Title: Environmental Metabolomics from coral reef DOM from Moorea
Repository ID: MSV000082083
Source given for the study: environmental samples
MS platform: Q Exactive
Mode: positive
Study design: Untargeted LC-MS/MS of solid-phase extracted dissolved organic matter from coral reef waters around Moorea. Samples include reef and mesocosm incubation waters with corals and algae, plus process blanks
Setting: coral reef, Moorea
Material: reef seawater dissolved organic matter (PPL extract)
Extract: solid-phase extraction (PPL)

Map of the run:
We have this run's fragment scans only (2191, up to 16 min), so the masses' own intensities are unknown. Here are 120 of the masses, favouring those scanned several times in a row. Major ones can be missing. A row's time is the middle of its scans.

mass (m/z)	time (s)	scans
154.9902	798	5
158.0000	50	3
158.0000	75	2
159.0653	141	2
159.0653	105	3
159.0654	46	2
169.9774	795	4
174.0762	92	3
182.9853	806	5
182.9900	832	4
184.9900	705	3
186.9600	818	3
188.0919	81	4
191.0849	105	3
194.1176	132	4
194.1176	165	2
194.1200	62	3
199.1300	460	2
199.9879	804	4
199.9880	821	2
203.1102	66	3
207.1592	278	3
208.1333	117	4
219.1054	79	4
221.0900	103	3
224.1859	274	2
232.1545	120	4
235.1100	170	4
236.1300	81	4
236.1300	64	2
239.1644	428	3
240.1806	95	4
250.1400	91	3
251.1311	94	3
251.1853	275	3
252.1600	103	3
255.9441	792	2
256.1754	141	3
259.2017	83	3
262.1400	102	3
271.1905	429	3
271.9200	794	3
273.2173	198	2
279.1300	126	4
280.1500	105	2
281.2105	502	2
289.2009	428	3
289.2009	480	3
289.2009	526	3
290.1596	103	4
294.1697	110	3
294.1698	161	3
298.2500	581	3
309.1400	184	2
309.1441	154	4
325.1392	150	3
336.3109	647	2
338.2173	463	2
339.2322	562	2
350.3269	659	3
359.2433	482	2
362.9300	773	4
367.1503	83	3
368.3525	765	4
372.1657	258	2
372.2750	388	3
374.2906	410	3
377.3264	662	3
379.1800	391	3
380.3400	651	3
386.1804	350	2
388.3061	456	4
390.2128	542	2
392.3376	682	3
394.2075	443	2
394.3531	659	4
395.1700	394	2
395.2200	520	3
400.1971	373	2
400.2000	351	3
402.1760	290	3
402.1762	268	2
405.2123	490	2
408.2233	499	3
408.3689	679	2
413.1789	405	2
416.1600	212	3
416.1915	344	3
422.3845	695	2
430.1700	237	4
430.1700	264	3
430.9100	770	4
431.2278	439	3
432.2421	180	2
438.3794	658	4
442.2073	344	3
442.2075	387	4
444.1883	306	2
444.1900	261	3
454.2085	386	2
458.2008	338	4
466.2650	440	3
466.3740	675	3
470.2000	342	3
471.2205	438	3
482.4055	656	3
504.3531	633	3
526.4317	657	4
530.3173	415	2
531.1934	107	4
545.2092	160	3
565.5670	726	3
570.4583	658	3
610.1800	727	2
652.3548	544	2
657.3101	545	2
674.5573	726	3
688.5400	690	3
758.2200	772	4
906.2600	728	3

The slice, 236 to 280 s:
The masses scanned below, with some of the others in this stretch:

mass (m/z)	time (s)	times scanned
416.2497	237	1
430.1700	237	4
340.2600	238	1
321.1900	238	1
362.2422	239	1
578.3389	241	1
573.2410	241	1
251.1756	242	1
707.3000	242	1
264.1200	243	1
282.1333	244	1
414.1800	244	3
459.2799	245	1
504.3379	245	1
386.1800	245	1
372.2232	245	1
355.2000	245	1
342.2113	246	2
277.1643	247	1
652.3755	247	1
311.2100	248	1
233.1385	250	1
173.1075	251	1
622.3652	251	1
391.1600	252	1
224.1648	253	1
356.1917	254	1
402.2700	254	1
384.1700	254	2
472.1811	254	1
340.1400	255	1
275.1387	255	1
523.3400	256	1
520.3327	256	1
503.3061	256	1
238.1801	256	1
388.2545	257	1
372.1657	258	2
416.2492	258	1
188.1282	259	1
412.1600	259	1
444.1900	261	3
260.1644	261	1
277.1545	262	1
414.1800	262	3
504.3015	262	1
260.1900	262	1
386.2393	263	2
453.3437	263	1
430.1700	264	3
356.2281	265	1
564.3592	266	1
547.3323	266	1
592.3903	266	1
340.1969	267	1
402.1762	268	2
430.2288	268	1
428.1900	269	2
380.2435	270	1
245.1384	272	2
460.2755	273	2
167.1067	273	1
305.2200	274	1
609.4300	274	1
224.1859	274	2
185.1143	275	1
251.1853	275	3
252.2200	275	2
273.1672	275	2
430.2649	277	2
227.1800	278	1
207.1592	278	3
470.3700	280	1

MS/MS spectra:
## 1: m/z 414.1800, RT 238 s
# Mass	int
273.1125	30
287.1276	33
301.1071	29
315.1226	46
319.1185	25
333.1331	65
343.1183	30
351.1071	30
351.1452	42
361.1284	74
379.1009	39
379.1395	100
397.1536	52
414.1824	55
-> Reads as metal adduct ion. Confidence 0.74.

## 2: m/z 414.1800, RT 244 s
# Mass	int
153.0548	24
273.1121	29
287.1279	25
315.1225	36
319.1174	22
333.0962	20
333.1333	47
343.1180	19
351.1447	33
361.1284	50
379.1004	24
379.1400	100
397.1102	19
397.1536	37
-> Reads as metal adduct ion. Confidence 0.74.

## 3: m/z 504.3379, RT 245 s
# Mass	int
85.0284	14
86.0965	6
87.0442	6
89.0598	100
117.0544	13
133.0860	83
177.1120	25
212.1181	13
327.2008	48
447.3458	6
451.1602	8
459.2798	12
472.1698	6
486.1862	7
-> Likely formula C22H46O11 ([M+NH4]+, ion C22H50NO11+). Confidence 0.95.
Peaks:
85.0284 C4H5O2+
87.0442 C4H7O2+
89.0598 C4H9O2+
117.0544 C5H9O3+
133.0860 C6H13O3+
177.1120 C8H17O4+
327.2008 C14H31O8+ (loss of C8H19NO3)
459.2798 C20H43O11+ (loss of C2H7N)

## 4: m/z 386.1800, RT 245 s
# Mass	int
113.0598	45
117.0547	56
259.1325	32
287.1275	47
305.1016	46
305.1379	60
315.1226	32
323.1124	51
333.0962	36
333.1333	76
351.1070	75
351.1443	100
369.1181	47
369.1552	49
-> Likely formula C18H24O8 ([M+NH4]+, ion C18H28NO8+). Confidence 0.96.
Peaks:
113.0598 C6H9O2+
117.0547 C5H9O3+
259.1325 C16H19O3+
287.1275 C17H19O4+
305.1016 C16H17O6+
305.1379 C17H21O5+
315.1226 C18H19O5+
323.1124 C16H19O7+
333.1333 C18H21O6+ (loss of 2 H2O + NH3)
351.1443 C18H23O7+ (loss of H2O + NH3)
369.1552 C18H25O8+ (loss of NH3)

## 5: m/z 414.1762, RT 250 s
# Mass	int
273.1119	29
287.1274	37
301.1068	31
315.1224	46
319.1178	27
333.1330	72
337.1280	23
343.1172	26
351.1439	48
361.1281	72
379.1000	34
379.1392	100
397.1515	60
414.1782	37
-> Likely formula C19H24O9 ([M+NH4]+, ion C19H28NO9+). Confidence 0.97.
Peaks:
273.1119 C16H17O4+
287.1274 C17H19O4+
301.1068 C17H17O5+
315.1224 C18H19O5+
319.1178 C17H19O6+
333.1330 C18H21O6+
337.1280 C17H21O7+ (loss of C2H7NO2)
343.1172 C19H19O6+
351.1439 C18H23O7+ (loss of CH5NO2)
361.1281 C19H21O7+ (loss of 2 H2O + NH3)
379.1392 C19H23O8+ (loss of H2O + NH3)
414.1782 C19H28NO9+ precursor

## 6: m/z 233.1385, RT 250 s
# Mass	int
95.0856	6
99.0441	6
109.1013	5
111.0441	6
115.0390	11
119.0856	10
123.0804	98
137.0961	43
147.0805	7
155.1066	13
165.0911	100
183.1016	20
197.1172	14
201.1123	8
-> Likely formula C11H20O5 ([M+H]+, ion C11H21O5+). Confidence 0.95.
Peaks:
95.0856 C7H11+ (loss of C4H10O5)
99.0441 C5H7O2+ (loss of C6H14O3)
109.1013 C8H13+ (loss of C3H8O5)
111.0441 C6H7O2+
115.0390 C5H7O3+ (loss of C6H14O2)
119.0856 C9H11+
123.0804 C8H11O+
137.0961 C9H13O+
147.0805 C10H11O+
155.1066 C9H15O2+ (loss of C2H6O3)
165.0911 C10H13O2+
183.1016 C10H15O3+
197.1172 C11H17O3+ (loss of 2 H2O)
201.1123 C10H17O4+ (loss of CH4O)

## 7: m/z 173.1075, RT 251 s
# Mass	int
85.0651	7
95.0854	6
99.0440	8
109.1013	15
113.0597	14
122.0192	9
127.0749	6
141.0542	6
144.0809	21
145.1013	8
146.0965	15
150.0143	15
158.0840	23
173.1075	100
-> The ion is C11H13N2+.

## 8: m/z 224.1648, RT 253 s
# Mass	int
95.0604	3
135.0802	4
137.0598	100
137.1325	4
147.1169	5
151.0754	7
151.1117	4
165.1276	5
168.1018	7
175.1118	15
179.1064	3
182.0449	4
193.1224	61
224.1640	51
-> Tentative composition C13H22NO2+. Confidence 0.89.
Peaks:
137.0598 C8H9O2+ (loss of C5H13N)
147.1169 C11H15+ (loss of C2H7NO2)
151.0754 C9H11O2+ (loss of C4H11N)
165.1276 C11H17O+ (loss of C2H5NO)
168.1018 C9H14NO2+ (loss of C4H8)
175.1118 C12H15O+
193.1224 C12H17O2+ (loss of CH5N)
224.1640 C13H22NO2+ precursor

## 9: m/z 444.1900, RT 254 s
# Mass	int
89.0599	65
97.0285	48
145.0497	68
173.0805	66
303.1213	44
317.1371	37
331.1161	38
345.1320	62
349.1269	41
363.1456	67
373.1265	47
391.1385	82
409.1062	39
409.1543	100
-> Fragments with one fitting formula: 145.0497 C6H9O4+, 97.0285 C5H5O2+, 89.0599 C4H9O2+.

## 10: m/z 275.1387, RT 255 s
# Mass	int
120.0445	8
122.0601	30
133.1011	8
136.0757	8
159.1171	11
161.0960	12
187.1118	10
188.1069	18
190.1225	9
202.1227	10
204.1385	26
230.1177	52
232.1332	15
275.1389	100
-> The ion is C15H19N2O3+. Confidence 1.00.
Peaks:
120.0445 C7H6NO+ (loss of C8H13NO2)
122.0601 C7H8NO+ (loss of C8H11NO2)
133.1011 C10H13+ (loss of C5H6N2O3)
136.0757 C8H10NO+ (loss of C7H9NO2)
159.1171 C12H15+ (loss of C3H4N2O3)
161.0960 C11H13O+ (loss of C4H6N2O2)
187.1118 C13H15O+ (loss of C2H4N2O2)
188.1069 C12H14NO+ (loss of C3H5NO2)
190.1225 C12H16NO+ (loss of C3H3NO2)
202.1227 C13H16NO+ (loss of C2H3NO2)
204.1385 C13H18NO+ (loss of C2HNO2)
230.1177 C14H16NO2+ (loss of CH3NO)
232.1332 C14H18NO2+ (loss of HNCO)
275.1389 C15H19N2O3+ precursor

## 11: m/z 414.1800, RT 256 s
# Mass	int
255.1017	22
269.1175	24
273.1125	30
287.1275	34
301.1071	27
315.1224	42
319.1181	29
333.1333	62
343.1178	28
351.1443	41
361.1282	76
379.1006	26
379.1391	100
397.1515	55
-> Reads as metal adduct ion. Confidence 0.74.

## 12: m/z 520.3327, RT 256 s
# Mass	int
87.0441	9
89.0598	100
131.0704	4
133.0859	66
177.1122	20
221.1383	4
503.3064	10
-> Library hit: undecaethylene glycol; C22H46O12; [M+NH4]+; OCCOCCOCCOCCOCCOCCOCCOCCOCCOCCOCCO.
Peaks:
87.0441 C4H7O2+
89.0598 C4H9O2+ (piece *CCOCCO)
131.0704 C6H11O3+
133.0859 C6H13O3+ (piece *CCOCCOCCO)
177.1122 C8H17O4+ (piece *CCOCCOCCOCCO)
221.1383 C10H21O5+ (piece *CCOCCOCCOCCOCCO)
503.3064 C22H47O12+ (loss of NH3)

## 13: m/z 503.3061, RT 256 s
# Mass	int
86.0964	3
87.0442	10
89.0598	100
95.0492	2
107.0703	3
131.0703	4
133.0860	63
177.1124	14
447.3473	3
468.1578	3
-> Comes out with scan 12, and the two masses fit one molecule, C22H46O12, as [M+NH4]+ there and [M+H]+ here. undecaethylene glycol, C22H46O12, [M+H]+, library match (level 2). SMILES OCCOCCOCCOCCOCCOCCOCCOCCOCCOCCOCCO No standard was run, so an isomer is possible.
Peaks:
87.0442 C4H7O2+
89.0598 C4H9O2+ (piece *CCOCCO)
107.0703 C4H11O3+ (piece *OCCOCCO)
131.0703 C6H11O3+
133.0860 C6H13O3+ (piece *CCOCCOCCO)
177.1124 C8H17O4+ (piece *CCOCCOCCOCCO)

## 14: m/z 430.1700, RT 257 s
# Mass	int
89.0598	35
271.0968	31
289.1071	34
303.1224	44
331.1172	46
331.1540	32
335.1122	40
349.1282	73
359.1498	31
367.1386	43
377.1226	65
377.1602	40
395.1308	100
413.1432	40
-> Likely formula C19H24O10 ([M+NH4]+, ion C19H28NO10+). Confidence 0.95.
Peaks:
89.0598 C4H9O2+
271.0968 C16H15O4+
289.1071 C16H17O5+
303.1224 C17H19O5+
331.1172 C18H19O6+
335.1122 C17H19O7+
349.1282 C18H21O7+
367.1386 C18H23O8+ (loss of CH5NO2)
377.1226 C19H21O8+ (loss of 2 H2O + NH3)
413.1432 C19H25O10+ (loss of NH3)

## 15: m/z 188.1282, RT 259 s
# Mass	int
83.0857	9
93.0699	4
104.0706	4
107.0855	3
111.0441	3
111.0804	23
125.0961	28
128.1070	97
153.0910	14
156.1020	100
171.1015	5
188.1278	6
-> The ion is C9H18NO3+. Confidence 1.00.
Peaks:
83.0857 C6H11+ (loss of C3H7NO3)
93.0699 C7H9+
111.0804 C7H11O+ (loss of C2H7NO2)
125.0961 C8H13O+ (loss of CH5NO2)
128.1070 C7H14NO+ (loss of C2H4O2)
153.0910 C9H13O2+ (loss of H2O + NH3)
156.1020 C8H14NO2+ (loss of CH4O)
171.1015 C9H15O3+ (loss of NH3)
188.1278 C9H18NO3+ precursor

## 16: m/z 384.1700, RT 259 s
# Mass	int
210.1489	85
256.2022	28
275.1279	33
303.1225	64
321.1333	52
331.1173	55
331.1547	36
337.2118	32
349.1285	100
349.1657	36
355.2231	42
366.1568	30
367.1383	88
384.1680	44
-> Reads as metal adduct ion. Confidence 0.54.

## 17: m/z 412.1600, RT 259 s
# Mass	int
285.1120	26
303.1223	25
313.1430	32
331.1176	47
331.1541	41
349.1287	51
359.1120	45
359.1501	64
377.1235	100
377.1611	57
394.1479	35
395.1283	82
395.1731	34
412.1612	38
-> The ion is C19H26NO9+. Confidence 0.94.
Peaks:
285.1120 C17H17O4+
303.1223 C17H19O5+ (loss of C2H7NO4)
331.1176 C18H19O6+
349.1287 C18H21O7+ (loss of CH5NO2)
359.1120 C19H19O7+ (loss of 2 H2O + NH3)
377.1235 C19H21O8+ (loss of H2O + NH3)
412.1612 C19H26NO9+ precursor

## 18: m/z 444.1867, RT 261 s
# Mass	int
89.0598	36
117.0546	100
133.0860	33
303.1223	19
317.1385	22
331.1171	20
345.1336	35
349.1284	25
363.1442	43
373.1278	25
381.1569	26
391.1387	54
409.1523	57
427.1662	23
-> Likely formula C20H26O10 ([M+NH4]+, ion C20H30NO10+). Confidence 0.90.
Peaks:
89.0598 C4H9O2+
117.0546 C5H9O3+
133.0860 C6H13O3+
303.1223 C17H19O5+
317.1385 C18H21O5+
331.1171 C18H19O6+
345.1336 C19H21O6+
349.1284 C18H21O7+
363.1442 C19H23O7+
373.1278 C20H21O7+
391.1387 C20H23O8+ (loss of 2 H2O + NH3)

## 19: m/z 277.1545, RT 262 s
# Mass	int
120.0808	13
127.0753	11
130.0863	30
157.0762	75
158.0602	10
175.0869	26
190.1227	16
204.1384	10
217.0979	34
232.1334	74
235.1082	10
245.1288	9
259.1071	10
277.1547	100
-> Tentative composition C15H21N2O3+. Confidence 0.76.
Peaks:
120.0808 C8H10N+ (loss of C7H11NO3)
127.0753 C7H11O2+ (loss of C8H10N2O)
130.0863 C6H12NO2+ (loss of C9H9NO)
157.0762 C10H9N2+ (loss of C5H12O3)
158.0602 C10H8NO+ (loss of C5H13NO2)
175.0869 C10H11N2O+ (loss of C5H10O2)
190.1227 C12H16NO+ (loss of C3H5NO2)
204.1384 C13H18NO+ (loss of C2H3NO2)
217.0979 C12H13N2O2+ (loss of C3H8O)
232.1334 C14H18NO2+ (loss of CH3NO)
235.1082 C12H15N2O3+ (loss of C3H6)
245.1288 C14H17N2O2+ (loss of CH4O)
277.1547 C15H21N2O3+ precursor

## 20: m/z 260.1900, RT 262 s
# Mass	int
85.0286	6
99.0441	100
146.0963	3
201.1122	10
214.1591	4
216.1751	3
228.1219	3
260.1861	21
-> Unassigned.

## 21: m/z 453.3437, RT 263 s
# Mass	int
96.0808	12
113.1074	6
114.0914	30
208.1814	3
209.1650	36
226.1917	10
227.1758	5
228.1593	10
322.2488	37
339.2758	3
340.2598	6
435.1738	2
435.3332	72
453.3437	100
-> The ion is C24H45N4O4+. Confidence 0.99. Class: Lactams.
Peaks:
96.0808 C6H10N+
113.1074 C6H13N2+
114.0914 C6H12NO+
208.1814 C12H22N3+
209.1650 C12H21N2O+
226.1917 C12H24N3O+
227.1758 C12H23N2O2+
228.1593 C12H22NO3+
322.2488 C18H32N3O2+ (loss of C6H13NO2)
339.2758 C18H35N4O2+ (loss of C6H10O2)
340.2598 C18H34N3O3+ (loss of C6H11NO)
435.3332 C24H43N4O3+ (loss of H2O)
453.3437 C24H45N4O4+ precursor

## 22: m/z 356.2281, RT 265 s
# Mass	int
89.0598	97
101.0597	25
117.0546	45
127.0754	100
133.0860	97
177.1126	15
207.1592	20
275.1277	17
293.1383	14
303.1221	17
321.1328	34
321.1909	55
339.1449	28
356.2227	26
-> Likely formula C15H30O8 ([M+NH4]+, ion C15H34NO8+). Confidence 0.97.
Peaks:
89.0598 C4H9O2+
101.0597 C5H9O2+
117.0546 C5H9O3+
127.0754 C7H11O2+
133.0860 C6H13O3+
177.1126 C8H17O4+ (loss of C7H17NO4)
207.1592 C10H23O4+ (loss of C5H11NO4)
321.1909 C15H29O7+ (loss of H2O + NH3)

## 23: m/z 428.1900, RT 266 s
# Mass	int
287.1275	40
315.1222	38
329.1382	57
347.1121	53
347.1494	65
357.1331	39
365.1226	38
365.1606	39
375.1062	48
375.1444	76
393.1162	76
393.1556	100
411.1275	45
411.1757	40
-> Likely formula C20H26O9 ([M+NH4]+, ion C20H30NO9+). Confidence 0.99.
Peaks:
287.1275 C17H19O4+
315.1222 C18H19O5+
329.1382 C19H21O5+
347.1121 C18H19O7+
347.1494 C19H23O6+
357.1331 C20H21O6+
365.1226 C18H21O8+
365.1606 C19H25O7+ (loss of CH5NO2)
375.1444 C20H23O7+ (loss of 2 H2O + NH3)
393.1556 C20H25O8+ (loss of H2O + NH3)

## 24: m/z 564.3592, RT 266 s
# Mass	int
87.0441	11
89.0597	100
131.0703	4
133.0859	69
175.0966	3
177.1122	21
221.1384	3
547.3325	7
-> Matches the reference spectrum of dodecaethylene glycol. Formula C24H50O13, ion [M+NH4]+, structure OCCOCCOCCOCCOCCOCCOCCOCCOCCOCCOCCOCCO.
Peaks:
87.0441 C4H7O2+
89.0597 C4H9O2+ (piece *CCOCCO)
131.0703 C6H11O3+
133.0859 C6H13O3+ (piece *CCOCCOCCO)
175.0966 C8H15O4+
177.1122 C8H17O4+ (piece *CCOCCOCCOCCO)
221.1384 C10H21O5+ (piece *CCOCCOCCOCCOCCO)
547.3325 C24H51O13+ (loss of NH3)

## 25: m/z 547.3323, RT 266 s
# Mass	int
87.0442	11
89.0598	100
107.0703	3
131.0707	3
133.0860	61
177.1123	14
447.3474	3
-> Appears at about the same time as scan 24, and together they fit one molecule, C24H50O13, as [M+NH4]+ there and [M+H]+ here. [M+H]+ of C24H50O13, probably dodecaethylene glycol, OCCOCCOCCOCCOCCOCCOCCOCCOCCOCCOCCOCCO. Confidence 0.84.
Possible structures for C24H50O13 [M+H]+ (probability):
dodecaethylene glycol, OCCOCCOCCOCCOCCOCCOCCOCCOCCOCCOCCOCCO: 0.84
not listed: 0.16
Peaks:
87.0442 C4H7O2+
89.0598 C4H9O2+ (piece *CCOCCO)
133.0860 C6H13O3+ (piece *CCOCCOCCO)
177.1123 C8H17O4+ (piece *CCOCCOCCOCCO)

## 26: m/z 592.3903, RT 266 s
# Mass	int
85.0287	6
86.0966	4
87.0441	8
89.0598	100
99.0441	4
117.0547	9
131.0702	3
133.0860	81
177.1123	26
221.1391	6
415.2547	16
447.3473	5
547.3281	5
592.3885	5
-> Likely formula C26H54O13 ([M+NH4]+, ion C26H58NO13+). Confidence 0.91. Class: Organooxygen compounds.
Possible structures for C26H54O13 [M+NH4]+ (probability):
CCOCCOCCOCCOCCOCCOCCOCCOCCOCCOCCOCCOCCO: 0.27
not listed: 0.73
Peaks:
85.0287 C4H5O2+
87.0441 C4H7O2+
89.0598 C4H9O2+
99.0441 C5H7O2+
117.0547 C5H9O3+
133.0860 C6H13O3+
177.1123 C8H17O4+
221.1391 C10H21O5+
415.2547 C18H39O10+ (loss of C8H19NO3)
592.3885 C26H58NO13+ precursor

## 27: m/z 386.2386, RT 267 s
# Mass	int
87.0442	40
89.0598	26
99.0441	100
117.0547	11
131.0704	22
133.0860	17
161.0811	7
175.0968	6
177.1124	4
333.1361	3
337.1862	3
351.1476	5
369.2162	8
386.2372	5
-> Likely formula C16H32O9 ([M+NH4]+, ion C16H36NO9+). Confidence 1.00.
Possible structures for C16H32O9 [M+NH4]+ (probability):
COC(=O)CCOCCOCCOCCOCCOCCOCCO: 0.27
not listed: 0.73
Peaks:
87.0442 C4H7O2+
89.0598 C4H9O2+
99.0441 C5H7O2+
117.0547 C5H9O3+
131.0704 C6H11O3+
133.0860 C6H13O3+
161.0811 C7H13O4+
175.0968 C8H15O4+
386.2372 C16H36NO9+ precursor

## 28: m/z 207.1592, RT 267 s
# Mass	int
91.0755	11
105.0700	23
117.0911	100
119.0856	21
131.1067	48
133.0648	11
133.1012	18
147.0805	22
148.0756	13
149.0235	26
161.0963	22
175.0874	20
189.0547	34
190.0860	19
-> Likely formula C10H22O4 ([M+H]+, ion C10H23O4+). Confidence 0.94.
Peaks:
91.0755 C4H11O2+ (loss of C6H12O2)
105.0700 C8H9+
117.0911 C6H13O2+ (loss of C4H10O2)
119.0856 C9H11+
131.1067 C7H15O2+ (loss of C3H8O2)

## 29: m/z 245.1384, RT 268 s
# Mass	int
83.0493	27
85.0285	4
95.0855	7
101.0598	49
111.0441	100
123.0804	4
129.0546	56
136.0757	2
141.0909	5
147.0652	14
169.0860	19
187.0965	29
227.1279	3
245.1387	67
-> The ion is C12H21O5+. Confidence 0.99.
Peaks:
83.0493 C5H7O+ (loss of C7H14O4)
85.0285 C4H5O2+ (loss of C8H16O3)
95.0855 C7H11+ (loss of C5H10O5)
101.0598 C5H9O2+ (loss of C7H12O3)
111.0441 C6H7O2+ (loss of C6H14O3)
123.0804 C8H11O+ (loss of C4H10O4)
129.0546 C6H9O3+ (loss of C6H12O2)
141.0909 C8H13O2+ (loss of C4H8O3)
147.0652 C6H11O4+ (loss of C6H10O)
169.0860 C9H13O3+ (loss of C3H8O2)
187.0965 C9H15O4+ (loss of C3H6O)
245.1387 C12H21O5+ precursor

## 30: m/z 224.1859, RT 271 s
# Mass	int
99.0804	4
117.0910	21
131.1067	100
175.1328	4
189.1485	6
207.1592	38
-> Appears at about the same time as scan 28, and together they fit one molecule, C10H22O4, as [M+H]+ there and [M+NH4]+ here. The ion is then C10H26NO4+.
Possible structures for C10H22O4 [M+NH4]+ (probability):
COCC(C)OCC(C)OCC(C)O: 0.08
3-[3-(3-methoxypropoxy)propoxy]propan-1-ol, COCCCOCCCOCCCO: 0.07
1-[1-(2-methoxypropoxy)propan-2-yloxy]propan-2-ol, COC(C)COCC(C)OCC(C)O: 0.07
1-[2-(2-methoxypropoxy)propoxy]propan-2-ol, COC(C)COC(C)COCC(C)O: 0.03
not listed: 0.75
Peaks:
117.0910 C6H13O2+
131.1067 C7H15O2+
189.1485 C10H21O3+ (loss of H2O + NH3)
207.1592 C10H23O4+ (loss of NH3)

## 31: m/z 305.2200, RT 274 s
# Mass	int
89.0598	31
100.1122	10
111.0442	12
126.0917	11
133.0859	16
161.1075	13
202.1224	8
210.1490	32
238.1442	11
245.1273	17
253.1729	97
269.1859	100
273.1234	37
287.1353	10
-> Fragments with one fitting formula: 126.0917 C7H12NO+, 111.0442 C6H7O2+, 100.1122 C6H14N+, 89.0598 C4H9O2+.

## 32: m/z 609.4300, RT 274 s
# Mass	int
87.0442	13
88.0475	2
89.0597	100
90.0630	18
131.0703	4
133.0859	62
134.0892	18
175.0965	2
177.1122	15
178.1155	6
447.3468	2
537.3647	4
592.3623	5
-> Fragments with one fitting formula: 133.0859 C6H13O3+, 89.0597 C4H9O2+, 87.0442 C4H7O2+.

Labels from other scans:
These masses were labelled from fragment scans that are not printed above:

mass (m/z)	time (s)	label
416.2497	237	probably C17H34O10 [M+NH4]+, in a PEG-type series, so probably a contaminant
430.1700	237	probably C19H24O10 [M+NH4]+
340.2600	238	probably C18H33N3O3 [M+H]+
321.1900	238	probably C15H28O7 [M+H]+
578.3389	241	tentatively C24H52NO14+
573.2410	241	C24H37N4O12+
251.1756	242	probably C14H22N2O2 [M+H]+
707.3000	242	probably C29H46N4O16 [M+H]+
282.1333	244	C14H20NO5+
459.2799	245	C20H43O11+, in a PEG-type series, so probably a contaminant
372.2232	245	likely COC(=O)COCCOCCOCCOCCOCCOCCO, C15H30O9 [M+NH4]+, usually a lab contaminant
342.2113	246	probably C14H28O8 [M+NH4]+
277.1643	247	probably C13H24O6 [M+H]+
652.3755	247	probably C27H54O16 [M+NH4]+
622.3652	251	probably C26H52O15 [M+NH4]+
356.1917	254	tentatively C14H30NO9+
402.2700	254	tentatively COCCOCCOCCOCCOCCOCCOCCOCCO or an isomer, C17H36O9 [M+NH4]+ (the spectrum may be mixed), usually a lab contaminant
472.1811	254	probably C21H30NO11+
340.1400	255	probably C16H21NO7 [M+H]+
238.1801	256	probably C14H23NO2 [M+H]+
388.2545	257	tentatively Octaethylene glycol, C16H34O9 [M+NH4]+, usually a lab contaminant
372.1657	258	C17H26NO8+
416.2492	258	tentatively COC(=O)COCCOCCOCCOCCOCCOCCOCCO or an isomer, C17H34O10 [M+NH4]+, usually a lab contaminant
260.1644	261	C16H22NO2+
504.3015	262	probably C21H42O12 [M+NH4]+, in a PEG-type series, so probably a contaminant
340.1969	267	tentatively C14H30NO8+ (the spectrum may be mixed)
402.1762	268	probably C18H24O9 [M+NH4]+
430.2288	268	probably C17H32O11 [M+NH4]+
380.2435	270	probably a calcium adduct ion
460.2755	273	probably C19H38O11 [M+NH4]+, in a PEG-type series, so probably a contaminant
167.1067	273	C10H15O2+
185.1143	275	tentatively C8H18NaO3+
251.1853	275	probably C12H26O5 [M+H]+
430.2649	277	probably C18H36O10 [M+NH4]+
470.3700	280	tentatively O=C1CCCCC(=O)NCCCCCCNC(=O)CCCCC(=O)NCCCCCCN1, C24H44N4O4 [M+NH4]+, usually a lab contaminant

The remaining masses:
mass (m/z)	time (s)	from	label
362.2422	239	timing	probably [M+Na]+ of the molecule that gives 340.2600 (C18H33N3O3)
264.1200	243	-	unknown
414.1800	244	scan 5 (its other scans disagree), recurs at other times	probably C19H24O9 [M+NH4]+ (perhaps background, or a peak's tail)
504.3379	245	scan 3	probably C22H46O11 [M+NH4]+, in a PEG-type series, so probably a contaminant
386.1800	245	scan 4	probably C18H24O8 [M+NH4]+
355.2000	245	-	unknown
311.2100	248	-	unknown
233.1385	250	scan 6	probably C11H20O5 [M+H]+
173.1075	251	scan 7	probably C11H13N2+
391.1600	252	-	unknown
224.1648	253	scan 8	tentatively C13H22NO2+
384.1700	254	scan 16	probably a metal adduct ion
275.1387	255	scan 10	C15H19N2O3+
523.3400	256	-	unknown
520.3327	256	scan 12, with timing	probably [M+NH4]+ of the molecule that gives 503.3061 (putatively undecaethylene glycol), usually a lab contaminant
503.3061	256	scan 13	putatively undecaethylene glycol, C22H46O12 [M+H]+, usually a lab contaminant
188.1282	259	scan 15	C9H18NO3+
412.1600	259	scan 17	C19H26NO9+
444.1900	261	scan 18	probably C20H26O10 [M+NH4]+
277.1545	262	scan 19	tentatively C15H21N2O3+
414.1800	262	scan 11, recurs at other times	probably a metal adduct ion (perhaps background, or a peak's tail)
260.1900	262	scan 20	unknown
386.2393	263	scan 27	probably C16H32O9 [M+NH4]+
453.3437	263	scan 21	C24H45N4O4+
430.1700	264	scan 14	probably C19H24O10 [M+NH4]+
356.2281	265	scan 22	probably C15H30O8 [M+NH4]+
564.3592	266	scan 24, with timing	probably [M+NH4]+ of the molecule that gives 547.3323 (likely dodecaethylene glycol), usually a lab contaminant
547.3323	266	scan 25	likely dodecaethylene glycol, C24H50O13 [M+H]+, usually a lab contaminant
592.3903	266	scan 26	probably C26H54O13 [M+NH4]+, in a PEG-type series, so probably a contaminant
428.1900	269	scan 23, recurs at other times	probably C20H26O9 [M+NH4]+ (perhaps background, or a peak's tail)
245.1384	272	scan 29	C12H21O5+
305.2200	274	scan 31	unknown
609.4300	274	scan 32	unknown
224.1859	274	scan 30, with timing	probably [M+NH4]+ of the molecule that gives 207.1592 (C10H22O4)
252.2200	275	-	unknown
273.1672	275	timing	probably [M+Na]+ of the molecule that gives 251.1853 (C12H26O5)
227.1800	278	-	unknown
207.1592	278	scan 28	probably C10H22O4 [M+H]+

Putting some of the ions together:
- At 238 s, 2 masses probably come from one molecule, C18H33N3O3: 340.2600 [M+H]+ and 362.2422 [M+Na]+.
- At 256 s, 2 masses probably come from one molecule, putatively undecaethylene glycol (C22H46O12), usually a lab contaminant: 503.3061 [M+H]+ and 520.3327 [M+NH4]+.
- At 266 s, 2 masses probably come from one molecule, likely dodecaethylene glycol (C24H50O13), usually a lab contaminant: 547.3323 [M+H]+ and 564.3592 [M+NH4]+.
- At 275 s, 2 masses probably come from one molecule, C12H26O5: 251.1853 [M+H]+ and 273.1672 [M+Na]+.
- At 278 s, 2 masses probably come from one molecule, C10H22O4: 207.1592 [M+H]+ and 224.1859 [M+NH4]+.